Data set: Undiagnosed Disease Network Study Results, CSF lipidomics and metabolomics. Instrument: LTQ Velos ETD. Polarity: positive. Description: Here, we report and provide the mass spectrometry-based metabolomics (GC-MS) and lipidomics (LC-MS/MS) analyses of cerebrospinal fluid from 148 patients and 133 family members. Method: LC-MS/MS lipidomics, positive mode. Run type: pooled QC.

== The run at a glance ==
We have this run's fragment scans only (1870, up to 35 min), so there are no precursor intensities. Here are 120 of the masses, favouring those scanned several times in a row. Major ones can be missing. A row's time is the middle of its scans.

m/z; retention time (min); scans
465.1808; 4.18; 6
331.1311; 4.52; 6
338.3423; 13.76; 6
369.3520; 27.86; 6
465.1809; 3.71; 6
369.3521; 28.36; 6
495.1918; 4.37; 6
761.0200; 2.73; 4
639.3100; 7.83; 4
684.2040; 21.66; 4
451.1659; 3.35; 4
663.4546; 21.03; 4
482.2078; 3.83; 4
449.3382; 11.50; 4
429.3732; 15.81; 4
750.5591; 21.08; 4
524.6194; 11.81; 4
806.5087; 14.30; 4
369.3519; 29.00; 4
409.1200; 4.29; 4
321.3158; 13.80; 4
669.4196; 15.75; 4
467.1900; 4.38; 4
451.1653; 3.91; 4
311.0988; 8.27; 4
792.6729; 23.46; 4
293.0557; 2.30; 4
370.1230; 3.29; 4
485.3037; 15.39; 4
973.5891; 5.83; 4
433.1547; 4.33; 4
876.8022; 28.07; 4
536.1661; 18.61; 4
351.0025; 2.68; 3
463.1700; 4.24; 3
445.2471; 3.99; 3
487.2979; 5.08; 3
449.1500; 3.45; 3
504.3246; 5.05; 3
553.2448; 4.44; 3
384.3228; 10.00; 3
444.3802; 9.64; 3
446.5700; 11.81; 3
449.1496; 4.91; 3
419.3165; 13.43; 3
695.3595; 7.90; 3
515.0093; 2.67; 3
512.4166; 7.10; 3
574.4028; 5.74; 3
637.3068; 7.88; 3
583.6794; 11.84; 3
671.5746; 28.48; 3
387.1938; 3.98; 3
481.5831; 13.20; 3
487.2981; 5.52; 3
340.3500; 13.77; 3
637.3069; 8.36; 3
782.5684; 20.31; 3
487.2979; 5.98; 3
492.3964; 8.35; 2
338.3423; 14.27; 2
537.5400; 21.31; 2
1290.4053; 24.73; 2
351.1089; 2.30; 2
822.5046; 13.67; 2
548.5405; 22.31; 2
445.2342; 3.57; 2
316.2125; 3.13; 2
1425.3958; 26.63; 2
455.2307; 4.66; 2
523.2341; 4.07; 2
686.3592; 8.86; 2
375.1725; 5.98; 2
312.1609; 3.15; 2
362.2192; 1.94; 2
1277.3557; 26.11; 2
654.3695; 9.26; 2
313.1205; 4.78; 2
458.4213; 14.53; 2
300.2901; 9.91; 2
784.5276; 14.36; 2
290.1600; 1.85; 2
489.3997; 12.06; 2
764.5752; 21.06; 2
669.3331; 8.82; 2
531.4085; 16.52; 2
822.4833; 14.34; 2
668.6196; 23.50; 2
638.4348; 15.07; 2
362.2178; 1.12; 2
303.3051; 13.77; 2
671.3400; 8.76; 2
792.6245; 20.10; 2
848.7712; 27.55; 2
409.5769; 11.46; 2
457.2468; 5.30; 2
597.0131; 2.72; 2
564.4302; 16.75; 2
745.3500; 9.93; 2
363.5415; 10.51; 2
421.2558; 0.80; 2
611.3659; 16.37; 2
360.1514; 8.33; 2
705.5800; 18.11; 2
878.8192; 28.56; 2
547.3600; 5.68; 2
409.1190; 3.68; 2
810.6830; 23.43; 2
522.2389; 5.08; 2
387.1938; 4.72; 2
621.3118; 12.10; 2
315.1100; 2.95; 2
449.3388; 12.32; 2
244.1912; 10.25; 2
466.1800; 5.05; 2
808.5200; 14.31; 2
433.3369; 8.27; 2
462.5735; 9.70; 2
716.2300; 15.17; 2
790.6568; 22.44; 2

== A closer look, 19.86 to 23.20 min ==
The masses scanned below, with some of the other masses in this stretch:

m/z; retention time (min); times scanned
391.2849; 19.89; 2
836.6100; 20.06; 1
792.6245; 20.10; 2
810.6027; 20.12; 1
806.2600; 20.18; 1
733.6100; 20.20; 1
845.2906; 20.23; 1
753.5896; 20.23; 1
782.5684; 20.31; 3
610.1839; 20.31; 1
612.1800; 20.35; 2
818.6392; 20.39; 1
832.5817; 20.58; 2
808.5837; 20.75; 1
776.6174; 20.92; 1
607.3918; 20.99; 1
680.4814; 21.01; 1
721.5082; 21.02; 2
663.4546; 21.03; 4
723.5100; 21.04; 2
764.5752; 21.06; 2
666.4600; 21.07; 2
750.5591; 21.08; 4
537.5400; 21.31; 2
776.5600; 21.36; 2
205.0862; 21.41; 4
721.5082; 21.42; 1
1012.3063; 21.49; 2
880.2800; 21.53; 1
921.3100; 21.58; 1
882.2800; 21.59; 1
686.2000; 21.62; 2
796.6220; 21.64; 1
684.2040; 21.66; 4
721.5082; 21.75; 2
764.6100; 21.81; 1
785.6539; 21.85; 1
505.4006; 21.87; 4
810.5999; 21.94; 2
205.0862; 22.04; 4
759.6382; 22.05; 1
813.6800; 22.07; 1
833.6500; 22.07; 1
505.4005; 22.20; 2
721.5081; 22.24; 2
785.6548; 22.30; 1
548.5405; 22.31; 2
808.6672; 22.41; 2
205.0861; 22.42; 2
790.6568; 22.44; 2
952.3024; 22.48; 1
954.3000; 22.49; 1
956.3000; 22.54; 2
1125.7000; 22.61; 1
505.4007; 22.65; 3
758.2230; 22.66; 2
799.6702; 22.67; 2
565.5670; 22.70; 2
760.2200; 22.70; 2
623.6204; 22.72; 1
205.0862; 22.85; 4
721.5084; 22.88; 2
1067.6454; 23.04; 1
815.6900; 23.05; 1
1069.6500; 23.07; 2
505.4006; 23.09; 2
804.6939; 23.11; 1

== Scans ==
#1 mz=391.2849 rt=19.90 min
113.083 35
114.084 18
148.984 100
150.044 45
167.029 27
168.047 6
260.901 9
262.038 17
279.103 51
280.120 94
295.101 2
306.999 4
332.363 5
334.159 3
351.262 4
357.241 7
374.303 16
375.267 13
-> Tentative composition C24H39O4+. Some main peaks are unassigned, so the spectrum may be mixed.

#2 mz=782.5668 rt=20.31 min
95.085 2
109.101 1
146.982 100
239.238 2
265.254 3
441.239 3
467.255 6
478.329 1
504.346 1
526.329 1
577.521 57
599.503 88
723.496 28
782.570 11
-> [M+Na]+ of PC 34:1, C42H82NO8P. (p = 0.96).
Fragment ions: 146.982 C2H5NaO4P+; 467.255 C23H41NaO6P+; 577.521 C37H69O4+; 723.496 C39H73NaO8P+ (C3H9N lost); 782.570 precursor

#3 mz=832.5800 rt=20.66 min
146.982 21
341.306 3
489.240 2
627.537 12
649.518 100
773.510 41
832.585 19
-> Tentatively the lipid PC 38:4 (C46H84NO8P, [M+Na]+). (p = 0.50).
Fragment ions: 146.982 C2H5NaO4P+; 627.537 C41H71O4+; 773.510 C43H75NaO8P+ (C3H9N lost); 832.585 precursor

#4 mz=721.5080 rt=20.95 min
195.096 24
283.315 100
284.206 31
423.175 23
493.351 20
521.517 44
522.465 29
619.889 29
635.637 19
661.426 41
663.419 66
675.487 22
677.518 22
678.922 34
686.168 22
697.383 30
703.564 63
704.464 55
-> Mass differences fit CO2 to 677.518. Formula: undetermined. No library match.

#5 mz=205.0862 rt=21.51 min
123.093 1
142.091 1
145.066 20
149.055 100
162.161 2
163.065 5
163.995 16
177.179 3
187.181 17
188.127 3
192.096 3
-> Tentative composition C12H13O3+. A better scan would help confirm this. Some main peaks are unassigned, so the spectrum may be mixed.

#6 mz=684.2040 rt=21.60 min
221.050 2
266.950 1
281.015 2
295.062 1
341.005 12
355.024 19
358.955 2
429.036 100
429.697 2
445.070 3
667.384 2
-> Reads as siloxane background ion. A better scan would help confirm this. (p = 0.93)

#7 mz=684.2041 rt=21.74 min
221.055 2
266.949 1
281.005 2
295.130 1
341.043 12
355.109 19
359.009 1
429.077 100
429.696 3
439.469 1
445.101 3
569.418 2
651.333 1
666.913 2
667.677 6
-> Reads as siloxane background ion. A better scan would help confirm this. (p = 0.93)

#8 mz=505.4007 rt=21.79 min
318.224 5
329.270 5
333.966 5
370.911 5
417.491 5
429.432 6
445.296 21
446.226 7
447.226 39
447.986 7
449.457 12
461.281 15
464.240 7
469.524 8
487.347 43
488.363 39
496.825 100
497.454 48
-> Tentative composition C30H53N2O4+. A better scan would help confirm this. Some main peaks are unassigned, so the spectrum may be mixed.

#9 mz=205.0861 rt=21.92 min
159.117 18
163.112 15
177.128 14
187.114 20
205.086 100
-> Tentative composition C12H13O3+. A better scan would help confirm this.

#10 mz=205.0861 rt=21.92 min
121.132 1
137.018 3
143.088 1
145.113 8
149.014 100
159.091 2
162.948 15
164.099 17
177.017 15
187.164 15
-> Tentative composition C12H13O3+. A better scan would help confirm this. Some main peaks are unassigned, so the spectrum may be mixed.

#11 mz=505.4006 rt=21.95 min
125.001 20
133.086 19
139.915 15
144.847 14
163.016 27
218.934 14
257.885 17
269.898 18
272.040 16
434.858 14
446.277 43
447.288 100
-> Reads as siloxane background ion. A better scan would help confirm this. (p = 0.93)

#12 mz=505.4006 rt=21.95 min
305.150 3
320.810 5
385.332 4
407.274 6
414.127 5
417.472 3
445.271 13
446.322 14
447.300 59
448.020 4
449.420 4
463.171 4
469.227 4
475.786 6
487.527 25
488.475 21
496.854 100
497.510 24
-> Tentative composition C30H53N2O4+. A better scan would help confirm this.

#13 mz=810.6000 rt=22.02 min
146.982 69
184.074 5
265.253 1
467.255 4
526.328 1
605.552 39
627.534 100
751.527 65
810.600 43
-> Tentative composition C44H86NNaO8P+. A better scan would help confirm this. (p = 0.87).
Fragment ions: 146.982 C2H5NaO4P+; 467.255 C23H41NaO6P+; 605.552 C39H73O4+; 751.527 C41H77NaO8P+ (C3H9N lost); 810.600 precursor

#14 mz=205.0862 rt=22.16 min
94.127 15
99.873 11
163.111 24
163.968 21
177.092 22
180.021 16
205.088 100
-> Tentative composition C12H13O3+. A better scan would help confirm this.

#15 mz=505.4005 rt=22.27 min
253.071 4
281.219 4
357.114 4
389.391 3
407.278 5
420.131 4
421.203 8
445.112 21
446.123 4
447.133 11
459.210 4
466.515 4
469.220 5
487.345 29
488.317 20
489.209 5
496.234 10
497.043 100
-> Tentative composition C30H53N2O4+. A better scan would help confirm this. Some main peaks are unassigned, so the spectrum may be mixed.

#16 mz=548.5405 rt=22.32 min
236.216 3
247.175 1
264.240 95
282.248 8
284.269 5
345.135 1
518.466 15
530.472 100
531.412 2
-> Composition C36H70NO2+; not identified further. A better scan would help confirm this. Some main peaks are unassigned, so the spectrum may be mixed.

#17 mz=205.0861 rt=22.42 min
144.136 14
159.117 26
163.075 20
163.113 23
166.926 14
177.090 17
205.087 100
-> Tentative composition C12H13O3+. A better scan would help confirm this.

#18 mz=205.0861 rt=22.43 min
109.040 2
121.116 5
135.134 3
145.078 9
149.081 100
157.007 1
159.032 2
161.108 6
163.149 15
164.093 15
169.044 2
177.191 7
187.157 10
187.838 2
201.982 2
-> Tentative composition C12H13O3+. A better scan would help confirm this. Some main peaks are unassigned, so the spectrum may be mixed.

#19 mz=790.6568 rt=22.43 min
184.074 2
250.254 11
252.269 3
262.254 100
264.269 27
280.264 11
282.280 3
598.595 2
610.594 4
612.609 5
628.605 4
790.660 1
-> Tentatively the lipid HexCer 42:3;O2 (C48H89NO8, [M+H-H2O]+). (p = 0.57).
Fragment ions: 250.254 C17H32N+; 262.254 C18H32N+; 264.269 C18H34N+; 280.264 C18H34NO+; 612.609 C42H78NO+; 790.660 precursor

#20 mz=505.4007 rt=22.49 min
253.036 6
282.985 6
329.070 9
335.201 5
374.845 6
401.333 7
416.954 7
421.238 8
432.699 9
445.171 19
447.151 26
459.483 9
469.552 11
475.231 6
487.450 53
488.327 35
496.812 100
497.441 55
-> Tentative composition C30H53N2O4+. A better scan would help confirm this. Some main peaks are unassigned, so the spectrum may be mixed.

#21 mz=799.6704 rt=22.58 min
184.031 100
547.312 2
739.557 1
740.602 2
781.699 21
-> Ion C46H92N2O6P+, likely [M+H]+ of C46H91N2O6P; structure open. A better scan would help confirm this. (p = 0.86)

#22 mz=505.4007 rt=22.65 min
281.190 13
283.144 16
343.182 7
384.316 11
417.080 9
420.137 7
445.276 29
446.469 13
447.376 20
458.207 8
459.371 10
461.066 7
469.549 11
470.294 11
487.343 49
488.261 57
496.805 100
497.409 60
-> Tentative composition C30H53N2O4+. A better scan would help confirm this. Some main peaks are unassigned, so the spectrum may be mixed.

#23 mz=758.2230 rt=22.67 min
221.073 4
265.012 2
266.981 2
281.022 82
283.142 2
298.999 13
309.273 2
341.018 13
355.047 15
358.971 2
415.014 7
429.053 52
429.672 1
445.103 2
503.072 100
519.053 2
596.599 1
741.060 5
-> Reads as siloxane background ion. A better scan would help confirm this. (p = 0.93)

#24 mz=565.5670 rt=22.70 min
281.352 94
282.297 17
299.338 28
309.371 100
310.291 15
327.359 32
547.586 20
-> Tentative composition C36H73N2O2+. A better scan would help confirm this. Some main peaks are unassigned, so the spectrum may be mixed.

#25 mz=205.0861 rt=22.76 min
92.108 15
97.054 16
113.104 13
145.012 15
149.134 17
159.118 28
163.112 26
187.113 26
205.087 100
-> Composition C12H13O3+; not identified further. A better scan would help confirm this.

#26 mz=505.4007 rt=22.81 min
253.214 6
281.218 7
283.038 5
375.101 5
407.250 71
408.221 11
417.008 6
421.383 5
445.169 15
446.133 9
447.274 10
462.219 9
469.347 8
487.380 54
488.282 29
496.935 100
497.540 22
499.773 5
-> Tentative composition C30H53N2O4+. A better scan would help confirm this. Some main peaks are unassigned, so the spectrum may be mixed.

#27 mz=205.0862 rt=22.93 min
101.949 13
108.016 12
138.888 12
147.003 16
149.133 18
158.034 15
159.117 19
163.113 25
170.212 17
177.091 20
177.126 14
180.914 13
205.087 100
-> Composition C12H13O3+; not identified further. A better scan would help confirm this.

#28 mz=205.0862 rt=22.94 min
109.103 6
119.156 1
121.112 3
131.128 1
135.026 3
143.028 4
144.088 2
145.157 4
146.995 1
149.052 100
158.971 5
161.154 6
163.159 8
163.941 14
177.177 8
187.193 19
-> Tentative composition C12H13O3+. A better scan would help confirm this. Some main peaks are unassigned, so the spectrum may be mixed.

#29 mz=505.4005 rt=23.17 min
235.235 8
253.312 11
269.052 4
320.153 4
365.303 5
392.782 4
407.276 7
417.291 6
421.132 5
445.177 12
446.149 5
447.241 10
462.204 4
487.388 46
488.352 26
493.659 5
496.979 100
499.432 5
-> Tentative composition C30H53N2O4+. A better scan would help confirm this.

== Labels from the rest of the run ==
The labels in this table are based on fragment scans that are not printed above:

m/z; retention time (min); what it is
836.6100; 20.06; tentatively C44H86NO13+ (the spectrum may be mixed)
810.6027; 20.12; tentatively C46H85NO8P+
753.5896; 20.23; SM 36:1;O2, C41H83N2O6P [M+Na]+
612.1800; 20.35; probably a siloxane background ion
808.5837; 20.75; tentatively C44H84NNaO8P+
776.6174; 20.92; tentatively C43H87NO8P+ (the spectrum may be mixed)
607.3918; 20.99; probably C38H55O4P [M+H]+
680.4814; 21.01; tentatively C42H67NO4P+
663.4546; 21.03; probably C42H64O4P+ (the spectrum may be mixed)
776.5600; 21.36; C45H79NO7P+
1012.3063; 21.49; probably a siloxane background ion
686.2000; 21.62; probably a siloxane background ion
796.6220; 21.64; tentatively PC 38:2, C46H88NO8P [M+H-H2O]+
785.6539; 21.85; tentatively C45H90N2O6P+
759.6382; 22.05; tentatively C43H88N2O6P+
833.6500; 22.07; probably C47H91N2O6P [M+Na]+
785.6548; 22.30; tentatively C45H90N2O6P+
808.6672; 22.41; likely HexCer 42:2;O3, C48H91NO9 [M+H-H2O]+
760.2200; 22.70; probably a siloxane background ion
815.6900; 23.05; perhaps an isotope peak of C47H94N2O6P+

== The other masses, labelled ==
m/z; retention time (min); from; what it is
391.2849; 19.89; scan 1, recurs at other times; tentatively C24H39O4+ (the spectrum may be mixed) (perhaps background, or a peak's tail)
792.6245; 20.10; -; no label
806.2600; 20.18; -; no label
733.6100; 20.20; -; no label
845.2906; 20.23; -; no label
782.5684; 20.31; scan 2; PC 34:1, C42H82NO8P [M+Na]+
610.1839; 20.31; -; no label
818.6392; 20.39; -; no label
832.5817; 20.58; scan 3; tentatively PC 38:4, C46H84NO8P [M+Na]+
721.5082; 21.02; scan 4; no label
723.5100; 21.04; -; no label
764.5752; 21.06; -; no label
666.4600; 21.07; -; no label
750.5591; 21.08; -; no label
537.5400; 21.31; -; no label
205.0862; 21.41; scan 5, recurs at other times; tentatively C12H13O3+ (the spectrum may be mixed) (perhaps background, or a peak's tail)
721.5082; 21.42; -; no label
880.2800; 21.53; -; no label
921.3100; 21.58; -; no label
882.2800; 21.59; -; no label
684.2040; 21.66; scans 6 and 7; probably a siloxane background ion
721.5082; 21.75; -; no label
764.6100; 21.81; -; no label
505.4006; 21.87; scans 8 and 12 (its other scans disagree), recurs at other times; tentatively C30H53N2O4+ (the spectrum may be mixed) (perhaps background, or a peak's tail)
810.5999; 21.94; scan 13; tentatively C44H86NNaO8P+
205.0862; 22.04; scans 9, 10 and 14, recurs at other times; tentatively C12H13O3+ (perhaps background, or a peak's tail)
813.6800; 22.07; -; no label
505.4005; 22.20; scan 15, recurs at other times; tentatively C30H53N2O4+ (the spectrum may be mixed) (perhaps background, or a peak's tail)
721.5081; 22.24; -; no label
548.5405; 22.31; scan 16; probably C36H70NO2+ (the spectrum may be mixed)
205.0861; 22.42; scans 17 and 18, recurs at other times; tentatively C12H13O3+ (perhaps background, or a peak's tail)
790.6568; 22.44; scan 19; tentatively HexCer 42:3;O2, C48H89NO8 [M+H-H2O]+
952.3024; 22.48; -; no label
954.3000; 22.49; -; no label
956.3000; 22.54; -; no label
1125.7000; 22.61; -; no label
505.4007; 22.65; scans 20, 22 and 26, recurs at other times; tentatively C30H53N2O4+ (the spectrum may be mixed) (perhaps background, or a peak's tail)
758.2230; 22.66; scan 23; probably a siloxane background ion
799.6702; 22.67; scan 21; probably C46H91N2O6P [M+H]+
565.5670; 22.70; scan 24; tentatively C36H73N2O2+ (the spectrum may be mixed)
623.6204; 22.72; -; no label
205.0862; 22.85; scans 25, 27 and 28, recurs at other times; probably C12H13O3+ (perhaps background, or a peak's tail)
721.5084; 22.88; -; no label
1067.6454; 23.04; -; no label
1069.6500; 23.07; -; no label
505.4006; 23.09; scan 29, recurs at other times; tentatively C30H53N2O4+ (perhaps background, or a peak's tail)
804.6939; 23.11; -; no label